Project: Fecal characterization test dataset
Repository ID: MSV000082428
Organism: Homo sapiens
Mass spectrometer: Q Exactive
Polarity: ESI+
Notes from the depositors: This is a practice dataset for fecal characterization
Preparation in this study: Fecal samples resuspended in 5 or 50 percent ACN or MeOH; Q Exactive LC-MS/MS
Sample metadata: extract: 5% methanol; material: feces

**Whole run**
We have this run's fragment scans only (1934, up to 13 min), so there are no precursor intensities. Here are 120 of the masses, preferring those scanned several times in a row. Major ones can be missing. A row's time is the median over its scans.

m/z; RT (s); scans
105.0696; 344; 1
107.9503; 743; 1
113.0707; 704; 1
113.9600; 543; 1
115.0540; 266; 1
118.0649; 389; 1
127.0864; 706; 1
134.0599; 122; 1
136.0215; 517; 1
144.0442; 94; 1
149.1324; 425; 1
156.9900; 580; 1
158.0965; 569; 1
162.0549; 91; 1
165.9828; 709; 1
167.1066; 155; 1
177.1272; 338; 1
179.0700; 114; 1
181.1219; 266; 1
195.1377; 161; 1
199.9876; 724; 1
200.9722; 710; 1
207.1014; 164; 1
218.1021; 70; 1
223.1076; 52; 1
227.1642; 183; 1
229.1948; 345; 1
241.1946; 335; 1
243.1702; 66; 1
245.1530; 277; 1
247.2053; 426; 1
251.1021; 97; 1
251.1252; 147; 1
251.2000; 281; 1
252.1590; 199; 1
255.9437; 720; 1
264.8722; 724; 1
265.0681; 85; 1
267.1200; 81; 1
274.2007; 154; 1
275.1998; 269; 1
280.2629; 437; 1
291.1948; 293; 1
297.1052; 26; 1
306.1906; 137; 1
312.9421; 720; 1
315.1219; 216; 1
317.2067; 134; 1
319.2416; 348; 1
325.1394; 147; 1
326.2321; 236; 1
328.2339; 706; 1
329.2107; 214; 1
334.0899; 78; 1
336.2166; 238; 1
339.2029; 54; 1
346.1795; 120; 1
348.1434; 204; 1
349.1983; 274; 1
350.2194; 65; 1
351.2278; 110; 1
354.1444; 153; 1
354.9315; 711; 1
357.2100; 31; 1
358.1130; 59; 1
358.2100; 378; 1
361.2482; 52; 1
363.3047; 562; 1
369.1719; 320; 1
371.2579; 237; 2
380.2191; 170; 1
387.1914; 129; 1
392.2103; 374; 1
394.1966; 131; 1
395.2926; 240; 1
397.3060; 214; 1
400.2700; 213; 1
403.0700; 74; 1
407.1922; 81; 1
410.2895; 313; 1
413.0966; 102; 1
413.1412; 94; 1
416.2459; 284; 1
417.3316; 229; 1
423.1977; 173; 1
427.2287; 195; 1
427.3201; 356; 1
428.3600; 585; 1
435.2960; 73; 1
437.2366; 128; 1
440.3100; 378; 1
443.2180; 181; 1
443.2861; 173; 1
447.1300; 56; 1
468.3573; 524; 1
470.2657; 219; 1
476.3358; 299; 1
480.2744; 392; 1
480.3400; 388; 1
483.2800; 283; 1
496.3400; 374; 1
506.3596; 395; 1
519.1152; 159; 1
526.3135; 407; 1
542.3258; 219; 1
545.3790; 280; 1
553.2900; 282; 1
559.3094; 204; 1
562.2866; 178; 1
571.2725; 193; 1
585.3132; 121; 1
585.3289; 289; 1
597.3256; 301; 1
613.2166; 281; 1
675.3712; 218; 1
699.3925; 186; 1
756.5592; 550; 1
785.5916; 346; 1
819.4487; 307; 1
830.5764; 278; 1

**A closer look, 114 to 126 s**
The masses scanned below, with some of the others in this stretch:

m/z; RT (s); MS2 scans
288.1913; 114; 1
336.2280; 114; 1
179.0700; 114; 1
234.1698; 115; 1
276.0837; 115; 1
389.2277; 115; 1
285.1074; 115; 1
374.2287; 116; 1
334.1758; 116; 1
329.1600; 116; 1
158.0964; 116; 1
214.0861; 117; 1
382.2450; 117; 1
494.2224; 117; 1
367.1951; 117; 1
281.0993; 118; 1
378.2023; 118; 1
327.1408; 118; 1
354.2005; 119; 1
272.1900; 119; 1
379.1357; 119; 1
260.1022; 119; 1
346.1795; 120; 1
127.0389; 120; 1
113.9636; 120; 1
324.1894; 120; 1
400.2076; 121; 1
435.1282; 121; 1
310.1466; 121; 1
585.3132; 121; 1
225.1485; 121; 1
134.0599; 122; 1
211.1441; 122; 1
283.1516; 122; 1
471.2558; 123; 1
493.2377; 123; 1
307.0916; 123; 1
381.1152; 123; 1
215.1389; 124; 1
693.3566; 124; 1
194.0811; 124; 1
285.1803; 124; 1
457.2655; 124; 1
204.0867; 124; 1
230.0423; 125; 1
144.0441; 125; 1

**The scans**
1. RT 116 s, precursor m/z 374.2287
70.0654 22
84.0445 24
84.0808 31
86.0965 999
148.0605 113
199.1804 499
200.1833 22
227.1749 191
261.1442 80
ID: [M+H]+ of C17H31N3O6; a weak lead is Ile-Ile-Glu, CCC(C)C(N)C(=O)NC(C(=O)NC(CCC(=O)O)C(=O)O)C(C)CC or something close to it. Estimated probability 0.51.
Assigned peaks:
261.1442: C11H21N2O5+ (loss of C6H11NO)
227.1749: C12H23N2O2+ (loss of C5H9NO4)
199.1804: C11H23N2O+ (loss of C6H9NO5)
148.0605: C5H10NO4+
86.0965: C5H12N+
Chance of each structure for C17H31N3O6 [M+H]+:
Ile-Ile-Glu, CCC(C)C(N)C(=O)NC(C(=O)NC(CCC(=O)O)C(=O)O)C(C)CC (16%)
Leu-Leu-Glu, CC(C)CC(N)C(=O)NC(CC(C)C)C(=O)NC(CCC(=O)O)C(=O)O (10%)
Ile-Leu-Glu, CCC(C)C(N)C(=O)NC(CC(C)C)C(=O)NC(CCC(=O)O)C(=O)O (7%)
Leu-Ile-Glu, CCC(C)C(NC(=O)C(N)CC(C)C)C(=O)NC(CCC(=O)O)C(=O)O (5%)
not listed (62%)

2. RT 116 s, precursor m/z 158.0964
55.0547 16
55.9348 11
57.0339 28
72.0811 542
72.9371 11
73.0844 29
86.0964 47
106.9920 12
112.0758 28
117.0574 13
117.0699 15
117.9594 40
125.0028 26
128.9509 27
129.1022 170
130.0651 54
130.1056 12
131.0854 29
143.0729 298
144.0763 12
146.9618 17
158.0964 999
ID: Tentative composition C11H12N+.

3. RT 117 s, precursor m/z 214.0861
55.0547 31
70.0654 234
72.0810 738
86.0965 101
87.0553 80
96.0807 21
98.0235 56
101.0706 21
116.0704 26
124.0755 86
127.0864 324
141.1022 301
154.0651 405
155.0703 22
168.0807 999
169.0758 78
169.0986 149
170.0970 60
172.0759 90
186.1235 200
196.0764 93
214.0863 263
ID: Composition C13H12NO2+; not identified further.

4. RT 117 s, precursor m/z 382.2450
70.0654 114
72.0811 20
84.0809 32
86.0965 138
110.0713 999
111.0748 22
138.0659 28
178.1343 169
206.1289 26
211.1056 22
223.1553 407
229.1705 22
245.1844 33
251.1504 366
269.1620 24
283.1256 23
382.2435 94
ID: C18H32N5O4+; most likely C18H31N5O4 as [M+H]+. No structure assigned. Estimated probability 0.99.
Assigned peaks:
382.2435: C18H32N5O4+ (precursor)
251.1504: C12H19N4O2+ (loss of C6H13NO2)
223.1553: C11H19N4O+ (loss of C7H13NO3)
178.1343: C10H16N3+
110.0713: C5H8N3+
86.0965: C5H12N+
70.0654: C4H8N+
Chance of each structure for C18H31N5O4 [M+H]+:
CC(C)CC(NC(=O)C(CC(C)C)NC(=O)C(N)Cc1cnc[nH]1)C(=O)O (16%)
CCC(C)C(NC(=O)C(CC(C)C)NC(=O)C(N)Cc1cnc[nH]1)C(=O)O (8%)
CCC(C)C(NC(=O)C(NC(=O)C(N)Cc1cnc[nH]1)C(C)CC)C(=O)O (8%)
CCC(C)C(NC(=O)C(N)Cc1cnc[nH]1)C(=O)NC(CC(C)C)C(=O)O (6%)
not listed (62%)

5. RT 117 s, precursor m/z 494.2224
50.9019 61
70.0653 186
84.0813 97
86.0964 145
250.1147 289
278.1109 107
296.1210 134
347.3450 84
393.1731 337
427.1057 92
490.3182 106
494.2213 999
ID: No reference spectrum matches. No formula scored well. Fragments with one fitting formula: 86.0964 C5H12N+, 84.0813 C5H10N+, 70.0653 C4H8N+. Commonly read as 86.0964 (leucine or isoleucine immonium), 84.0813 (lysine or pipecolate immonium), 70.0653 (proline immonium), though other structures fit.

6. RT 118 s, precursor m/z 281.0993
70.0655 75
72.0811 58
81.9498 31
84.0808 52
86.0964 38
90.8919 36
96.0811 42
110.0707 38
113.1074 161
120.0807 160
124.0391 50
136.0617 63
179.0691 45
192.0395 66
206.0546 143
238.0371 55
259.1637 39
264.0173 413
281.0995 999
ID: Tentative composition C10H13N6O4+. The call may need more than this one scan. Estimated probability 0.52.
Assigned peaks:
281.0995: C10H13N6O4+ (precursor)
206.0546: C7H6N6O2+•
192.0395: C8H6N3O3+ (loss of C2H7N3O)
179.0691: C8H9N3O2+•
136.0617: C5H6N5+ (loss of C5H7NO4)
124.0391: C6H6NO2+ (loss of C4H7N5O2)
110.0707: C5H8N3+ (loss of C5H5N3O4)
96.0811: C6H10N+ (loss of C4H3N5O4)
84.0808: C5H10N+ (loss of C5H3N5O4)
72.0811: C4H10N+
70.0655: C4H8N+
Chance of each structure for C10H12N6O4 [M+H]+:
3-hydroxy-2-(7H-purin-6-ylcarbamoylamino)butanoic acid, CC(O)C(NC(=O)Nc1ncnc2nc[nH]c12)C(=O)O (33%)
not listed (67%)

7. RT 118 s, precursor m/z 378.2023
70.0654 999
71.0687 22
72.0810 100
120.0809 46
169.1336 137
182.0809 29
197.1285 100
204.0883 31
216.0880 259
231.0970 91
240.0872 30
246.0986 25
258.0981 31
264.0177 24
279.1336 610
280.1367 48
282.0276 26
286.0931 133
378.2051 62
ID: [M+H]+ of C19H27N3O5; a weak lead is Val-Pro-Tyr, CC(C)C(N)C(=O)N1CCCC1C(=O)NC(Cc1ccc(O)cc1)C(=O)O or something close to it. Estimated probability 0.65. Likely class: Carboxylic acids and derivatives.
Assigned peaks:
378.2051: C19H28N3O5+ (precursor)
279.1336: C14H19N2O4+ (loss of C5H9NO)
231.0970: C9H15N2O5+ (loss of C10H13N)
197.1285: C10H17N2O2+ (loss of C9H11NO3)
169.1336: C9H17N2O+
120.0809: C8H10N+
72.0810: C4H10N+
70.0654: C4H8N+

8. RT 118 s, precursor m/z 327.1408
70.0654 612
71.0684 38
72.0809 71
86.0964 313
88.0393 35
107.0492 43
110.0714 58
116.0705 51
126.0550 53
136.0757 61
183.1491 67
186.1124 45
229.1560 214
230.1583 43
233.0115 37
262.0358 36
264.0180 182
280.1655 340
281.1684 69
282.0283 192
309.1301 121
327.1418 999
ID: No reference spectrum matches. No formula scored well. Mass differences fit H2O to 309.1301. Fragments with one fitting formula: 136.0757 C8H10NO+, 126.0550 C6H8NO2+, 116.0705 C5H10NO2+, 110.0714 C5H8N3+, 107.0492 C7H7O+, 88.0393 C3H6NO2+, 86.0964 C5H12N+, 72.0809 C4H10N+, 70.0654 C4H8N+. Commonly read as 86.0964 (leucine or isoleucine immonium), 70.0654 (proline immonium), though other structures fit.

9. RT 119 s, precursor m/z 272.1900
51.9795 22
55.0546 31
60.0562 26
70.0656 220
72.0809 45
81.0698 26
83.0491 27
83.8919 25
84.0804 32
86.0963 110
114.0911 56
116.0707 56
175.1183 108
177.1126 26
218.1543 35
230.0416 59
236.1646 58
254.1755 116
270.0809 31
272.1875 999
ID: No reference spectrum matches. No formula scored well. Fragments with one fitting formula: 86.0963 C5H12N+, 84.0804 C5H10N+, 81.0698 C6H9+, 72.0809 C4H10N+, 70.0656 C4H8N+, 55.0546 C4H7+. Commonly read as 86.0963 (leucine or isoleucine immonium), 70.0656 (proline immonium), though other structures fit.

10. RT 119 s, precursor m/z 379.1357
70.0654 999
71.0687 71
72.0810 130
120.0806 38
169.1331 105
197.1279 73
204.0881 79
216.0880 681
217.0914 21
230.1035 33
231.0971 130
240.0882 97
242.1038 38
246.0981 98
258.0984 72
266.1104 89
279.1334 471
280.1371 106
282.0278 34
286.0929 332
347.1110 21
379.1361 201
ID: C15H19N6O6+; most likely C15H18N6O6 as [M+H]+. No structure assigned. This scan alone may not settle the call. Estimated probability 0.85.
Assigned peaks:
379.1361: C15H19N6O6+ (precursor)
286.0929: C13H12N5O3+ (loss of C2H7NO3)
258.0984: C12H12N5O2+ (loss of C3H7NO4)
240.0882: C12H10N5O+ (loss of C3H9NO5)
231.0971: C9H15N2O5+ (loss of C6H4N4O)
216.0880: C10H10N5O+ (loss of C5H9NO5)
204.0881: C9H10N5O+ (loss of C6H9NO5)
72.0810: C4H10N+
70.0654: C4H8N+
Chance of each structure for C15H18N6O6 [M+H]+:
COC(=O)NC(C(=O)O)C(O)Cc1c(C)nc2n(C)c3nc[nH]c3c(=O)n12 (in silico) (18%)
not listed (82%)

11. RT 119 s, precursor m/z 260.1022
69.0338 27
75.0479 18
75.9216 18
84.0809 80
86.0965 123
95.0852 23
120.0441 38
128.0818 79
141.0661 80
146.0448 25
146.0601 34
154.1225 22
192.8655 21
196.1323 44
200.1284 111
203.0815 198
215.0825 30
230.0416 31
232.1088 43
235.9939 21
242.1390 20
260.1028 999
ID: Tentative composition C13H14N3O3+. Estimated probability 0.52.
Assigned peaks:
260.1028: C13H14N3O3+ (precursor)
232.1088: C12H14N3O2+ (loss of CO)
203.0815: C11H11N2O2+ (loss of C2H3NO)
146.0601: C9H8NO+ (loss of C4H6N2O2)
141.0661: C6H9N2O2+ (loss of C7H5NO)
128.0818: C5H10N3O+ (loss of C8H4O2)
120.0441: C7H6NO+ (loss of C6H8N2O2)
95.0852: C7H11+ (loss of C6H3N3O3)
84.0809: C5H10N+ (loss of C8H4N2O3)
69.0338: C4H5O+ (loss of C9H9N3O2)
Chance of each structure for C13H13N3O3 [M+H]+:
Cn1c(C(=O)Nc2ccccc2)cc(=O)n(C)c1=O (in silico) (12%)
not listed (88%)

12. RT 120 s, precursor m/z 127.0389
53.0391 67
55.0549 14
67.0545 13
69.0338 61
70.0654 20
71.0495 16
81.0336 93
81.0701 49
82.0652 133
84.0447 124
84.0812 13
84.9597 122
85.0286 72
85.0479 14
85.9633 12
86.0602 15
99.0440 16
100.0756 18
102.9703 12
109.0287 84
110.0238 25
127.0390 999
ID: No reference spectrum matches. No formula scored well. Mass differences fit H2O to 109.0287, C2H2O to 85.0286, CH2O2 to 81.0336, C2H2O3 to 53.0391. Fragments with one fitting formula: 109.0287 C6H5O2+, 99.0440 C5H7O2+, 85.0286 C4H5O2+, 81.0336 C5H5O+, 71.0495 C4H7O+, 69.0338 C4H5O+, 67.0545 C5H7+, 53.0391 C4H5+.

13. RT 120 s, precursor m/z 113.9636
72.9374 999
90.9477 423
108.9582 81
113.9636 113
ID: Likely iron adduct ion: FeC2H4NO+. Estimated probability 0.97.

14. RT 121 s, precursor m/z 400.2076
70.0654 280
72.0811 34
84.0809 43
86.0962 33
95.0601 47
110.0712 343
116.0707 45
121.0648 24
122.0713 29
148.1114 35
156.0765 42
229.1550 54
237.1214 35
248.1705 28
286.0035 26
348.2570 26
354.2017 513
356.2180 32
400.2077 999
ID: C18H30N3O7+; most likely C18H29N3O7 as [M+H]+. No structure assigned. This scan alone may not settle the call. Estimated probability 0.73.
Assigned peaks:
400.2077: C18H30N3O7+ (precursor)
356.2180: C17H30N3O5+ (loss of CO2)
354.2017: C17H28N3O5+ (loss of CH2O2)
229.1550: C11H21N2O3+ (loss of C7H9NO4)
156.0765: C6H10N3O2+
148.1114: C10H14N+
122.0713: C6H8N3+
121.0648: C8H9O+
116.0707: C5H10NO2+
110.0712: C5H8N3+
95.0601: C5H7N2+
86.0962: C5H12N+
84.0809: C5H10N+
72.0811: C4H10N+
70.0654: C4H8N+
Chance of each structure for C18H29N3O7 [M+H]+:
O=C(CCCCCCCC(=O)OCC(O)CO)NC(Cc1cnc[nH]1)C(=O)O (in silico) (9%)
CCC(CO)(CO)COC(=O)CCCCC(=O)NC(Cc1cnc[nH]1)C(=O)O (in silico) (3%)
not listed (88%)

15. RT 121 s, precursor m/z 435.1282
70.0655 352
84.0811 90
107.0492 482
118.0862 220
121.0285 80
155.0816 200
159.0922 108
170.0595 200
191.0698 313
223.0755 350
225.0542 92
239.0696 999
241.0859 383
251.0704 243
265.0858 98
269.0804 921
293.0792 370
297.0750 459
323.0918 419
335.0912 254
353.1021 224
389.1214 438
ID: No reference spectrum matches. No formula scored well. Fragments with one fitting formula: 159.0922 C10H11N2+, 155.0816 C7H11N2O2+, 118.0862 C5H12NO2+, 107.0492 C7H7O+, 84.0811 C5H10N+, 70.0655 C4H8N+. Commonly read as 70.0655 (proline immonium), though other structures fit.

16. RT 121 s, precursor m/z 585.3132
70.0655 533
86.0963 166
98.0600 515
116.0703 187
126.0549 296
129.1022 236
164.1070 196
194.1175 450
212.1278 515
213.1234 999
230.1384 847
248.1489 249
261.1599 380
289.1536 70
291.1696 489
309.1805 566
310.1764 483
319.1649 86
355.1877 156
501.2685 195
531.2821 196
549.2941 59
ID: C27H45N4O10+; most likely C27H44N4O10 as [M+H]+. No structure assigned. Estimated probability 0.86.
Assigned peaks:
531.2821: C27H39N4O7+ (loss of 3 H2O)
501.2685: C25H41O10+ (loss of C2H4N4)
355.1877: C17H27N2O6+
319.1649: C17H23N2O4+
310.1764: C15H24N3O4+
309.1805: C16H25N2O4+
291.1696: C16H23N2O3+
289.1536: C16H21N2O3+
261.1599: C15H21N2O2+
248.1489: C11H22NO5+
230.1384: C11H20NO4+
213.1234: C10H17N2O3+
212.1278: C11H18NO3+
194.1175: C11H16NO2+
164.1070: C10H14NO+
129.1022: C6H13N2O+
126.0549: C6H8NO2+
116.0703: C5H10NO2+
98.0600: C5H8NO+
86.0963: C5H12N+
70.0655: C4H8N+
Chance of each structure for C27H44N4O10 [M+H]+:
CC(C)CC(NCC(=O)C(O)C(O)C(O)CO)C(=O)N1CCCC1C(=O)N1CCCC1C(=O)N1CCCC1C(=O)O (in silico) (11%)
CCC(C)C(NCC(=O)C(O)C(O)C(O)CO)C(=O)N1CCCC1C(=O)N1CCCC1C(=O)N1CCCC1C(=O)O (in silico) (3%)
not listed (86%)

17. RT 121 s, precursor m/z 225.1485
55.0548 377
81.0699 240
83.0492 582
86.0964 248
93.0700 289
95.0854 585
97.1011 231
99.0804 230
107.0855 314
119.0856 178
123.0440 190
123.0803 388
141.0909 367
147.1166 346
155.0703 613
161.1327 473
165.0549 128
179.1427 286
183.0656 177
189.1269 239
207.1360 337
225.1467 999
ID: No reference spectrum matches. No formula scored well. Mass differences fit 2 H2O to 189.1269, CH2O2 to 179.1427, CH2O2 + H2O to 161.1327. Fragments with one fitting formula: 161.1327 C12H17+, 155.0703 C8H11O3+, 147.1166 C11H15+, 141.0909 C8H13O2+, 123.0803 C8H11O+, 123.0440 C7H7O2+, 119.0856 C9H11+, 107.0855 C8H11+, 99.0804 C6H11O+, 97.1011 C7H13+, 95.0854 C7H11+, 93.0700 C7H9+, 86.0964 C5H12N+, 83.0492 C5H7O+, 81.0699 C6H9+, 55.0548 C4H7+. Commonly read as 86.0964 (leucine or isoleucine immonium), though other structures fit.

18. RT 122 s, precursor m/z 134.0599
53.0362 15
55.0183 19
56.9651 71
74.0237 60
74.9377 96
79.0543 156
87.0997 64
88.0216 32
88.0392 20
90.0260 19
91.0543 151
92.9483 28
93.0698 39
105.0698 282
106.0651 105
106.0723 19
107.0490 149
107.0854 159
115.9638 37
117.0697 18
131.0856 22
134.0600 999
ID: C8H8NO+; most likely C8H7NO as [M+H]+. No structure assigned.

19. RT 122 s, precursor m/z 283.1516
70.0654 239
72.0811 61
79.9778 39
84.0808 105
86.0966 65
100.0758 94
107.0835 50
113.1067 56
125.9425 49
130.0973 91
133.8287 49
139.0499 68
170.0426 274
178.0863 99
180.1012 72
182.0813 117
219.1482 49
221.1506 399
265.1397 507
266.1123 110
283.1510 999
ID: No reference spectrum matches. No formula scored well. Fragments with one fitting formula: 130.0973 C5H12N3O+, 113.1067 C6H13N2+, 100.0758 C5H10NO+, 86.0966 C5H12N+, 84.0808 C5H10N+, 72.0811 C4H10N+, 70.0654 C4H8N+. Commonly read as 84.0808 (lysine or pipecolate immonium), 70.0654 (proline immonium), though other structures fit.

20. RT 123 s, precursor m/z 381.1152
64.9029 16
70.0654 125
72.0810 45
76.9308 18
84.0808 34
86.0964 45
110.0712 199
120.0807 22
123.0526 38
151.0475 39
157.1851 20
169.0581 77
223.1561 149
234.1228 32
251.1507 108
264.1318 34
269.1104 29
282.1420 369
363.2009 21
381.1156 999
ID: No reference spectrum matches. No formula scored well. Fragments with one fitting formula: 120.0807 C8H10N+, 110.0712 C5H8N3+, 86.0964 C5H12N+, 84.0808 C5H10N+, 72.0810 C4H10N+, 70.0654 C4H8N+. Commonly read as 110.0712 (histidine immonium), 70.0654 (proline immonium), though other structures fit.

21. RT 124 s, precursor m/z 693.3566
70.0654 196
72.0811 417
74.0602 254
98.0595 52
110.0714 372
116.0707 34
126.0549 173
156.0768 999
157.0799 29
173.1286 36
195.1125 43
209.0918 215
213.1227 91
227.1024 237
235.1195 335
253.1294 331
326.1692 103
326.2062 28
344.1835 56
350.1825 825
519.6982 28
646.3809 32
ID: C31H49N8O10+; most likely C31H48N8O10 as [M+H]+. No structure assigned. Estimated probability 0.82.
Assigned peaks:
350.1825: C16H24N5O4+
344.1835: C16H22N7O2+
253.1294: C11H17N4O3+
235.1195: C11H15N4O2+
227.1024: C10H15N2O4+
213.1227: C10H17N2O3+
209.0918: C10H13N2O3+
195.1125: C10H15N2O2+
156.0768: C6H10N3O2+
126.0549: C6H8NO2+
110.0714: C5H8N3+
98.0595: C5H8NO+
74.0602: C3H8NO+
72.0811: C4H10N+
70.0654: C4H8N+
Chance of each structure for C31H48N8O10 [M+H]+:
CC(=O)NC(C(=O)NC(C(=O)NC(C(=O)N1CCCC1C(=O)N1CCCC1C(=O)NC(Cc1cnc[nH]1)C(=O)O)C(C)C)C(C)O)C(C)O (in silico) (19%)
not listed (81%)

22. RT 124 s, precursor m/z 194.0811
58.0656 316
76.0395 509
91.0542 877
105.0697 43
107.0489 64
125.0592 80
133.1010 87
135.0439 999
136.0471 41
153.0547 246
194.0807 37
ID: [M+H]+ of C10H11NO3, probably Phenylacetylglycine, O=C(O)CNC(=O)Cc1ccccc1. Estimated probability 0.89.
Assigned peaks:
194.0807: C10H12NO3+ (precursor)
153.0547: C8H9O3+ (loss of C2H3N)
135.0439: C8H7O2+ (loss of C2H5NO)
125.0592: C7H9O2+ (loss of C3H3NO)
107.0489: C7H7O+ (loss of C3H5NO2)
105.0697: C8H9+ (loss of C2H3NO3)
91.0542: C7H7+ benzyl/tropylium
76.0395: C2H6NO2+ (loss of C8H6O)
58.0656: C3H8N+ (loss of C7H4O3)
Chance of each structure for C10H11NO3 [M+H]+:
Phenylacetylglycine, O=C(O)CNC(=O)Cc1ccccc1 (89%)
not listed (11%)

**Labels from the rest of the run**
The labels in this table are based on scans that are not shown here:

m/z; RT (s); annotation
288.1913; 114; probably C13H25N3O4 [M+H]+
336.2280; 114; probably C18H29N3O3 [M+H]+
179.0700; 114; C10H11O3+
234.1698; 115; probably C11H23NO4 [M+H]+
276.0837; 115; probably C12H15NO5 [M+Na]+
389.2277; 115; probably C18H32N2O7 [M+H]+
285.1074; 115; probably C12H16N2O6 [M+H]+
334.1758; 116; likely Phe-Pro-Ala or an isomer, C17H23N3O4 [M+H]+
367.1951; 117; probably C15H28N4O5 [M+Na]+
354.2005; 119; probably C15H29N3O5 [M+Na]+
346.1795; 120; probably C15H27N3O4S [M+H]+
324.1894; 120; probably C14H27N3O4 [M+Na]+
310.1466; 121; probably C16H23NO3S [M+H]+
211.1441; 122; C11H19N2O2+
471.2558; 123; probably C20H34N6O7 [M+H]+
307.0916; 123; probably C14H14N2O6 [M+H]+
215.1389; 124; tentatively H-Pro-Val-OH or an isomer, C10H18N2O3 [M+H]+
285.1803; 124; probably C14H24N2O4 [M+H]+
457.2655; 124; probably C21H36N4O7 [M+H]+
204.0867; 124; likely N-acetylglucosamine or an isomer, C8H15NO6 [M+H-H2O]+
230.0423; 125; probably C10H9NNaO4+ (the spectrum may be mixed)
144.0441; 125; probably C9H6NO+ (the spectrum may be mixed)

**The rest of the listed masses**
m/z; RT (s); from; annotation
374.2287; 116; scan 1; tentatively Ile-Ile-Glu or an isomer, C17H31N3O6 [M+H]+
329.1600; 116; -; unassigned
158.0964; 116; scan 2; tentatively C11H12N+
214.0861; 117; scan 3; probably C13H12NO2+
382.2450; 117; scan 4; probably C18H31N5O4 [M+H]+
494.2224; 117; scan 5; unassigned
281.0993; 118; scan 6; tentatively C10H13N6O4+
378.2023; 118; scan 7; tentatively Val-Pro-Tyr or an isomer, C19H27N3O5 [M+H]+
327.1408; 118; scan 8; unassigned
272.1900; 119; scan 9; unassigned
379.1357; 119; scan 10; probably C15H18N6O6 [M+H]+
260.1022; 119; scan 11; tentatively C13H14N3O3+
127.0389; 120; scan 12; unassigned
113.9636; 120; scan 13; probably an iron adduct ion
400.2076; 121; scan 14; probably C18H29N3O7 [M+H]+
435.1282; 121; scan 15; unassigned
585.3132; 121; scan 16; probably C27H44N4O10 [M+H]+
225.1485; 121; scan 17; unassigned
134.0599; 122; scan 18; probably C8H7NO [M+H]+
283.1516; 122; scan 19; unassigned
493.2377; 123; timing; probably [M+Na]+ of the molecule that gives 471.2558 (C20H34N6O7)
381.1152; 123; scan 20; unassigned
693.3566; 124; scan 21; probably C31H48N8O10 [M+H]+
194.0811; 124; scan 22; likely Phenylacetylglycine, C10H11NO3 [M+H]+

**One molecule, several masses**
- At 123 s, 2 masses probably come from one molecule, C20H34N6O7: 471.2558 [M+H]+ and 493.2377 [M+Na]+.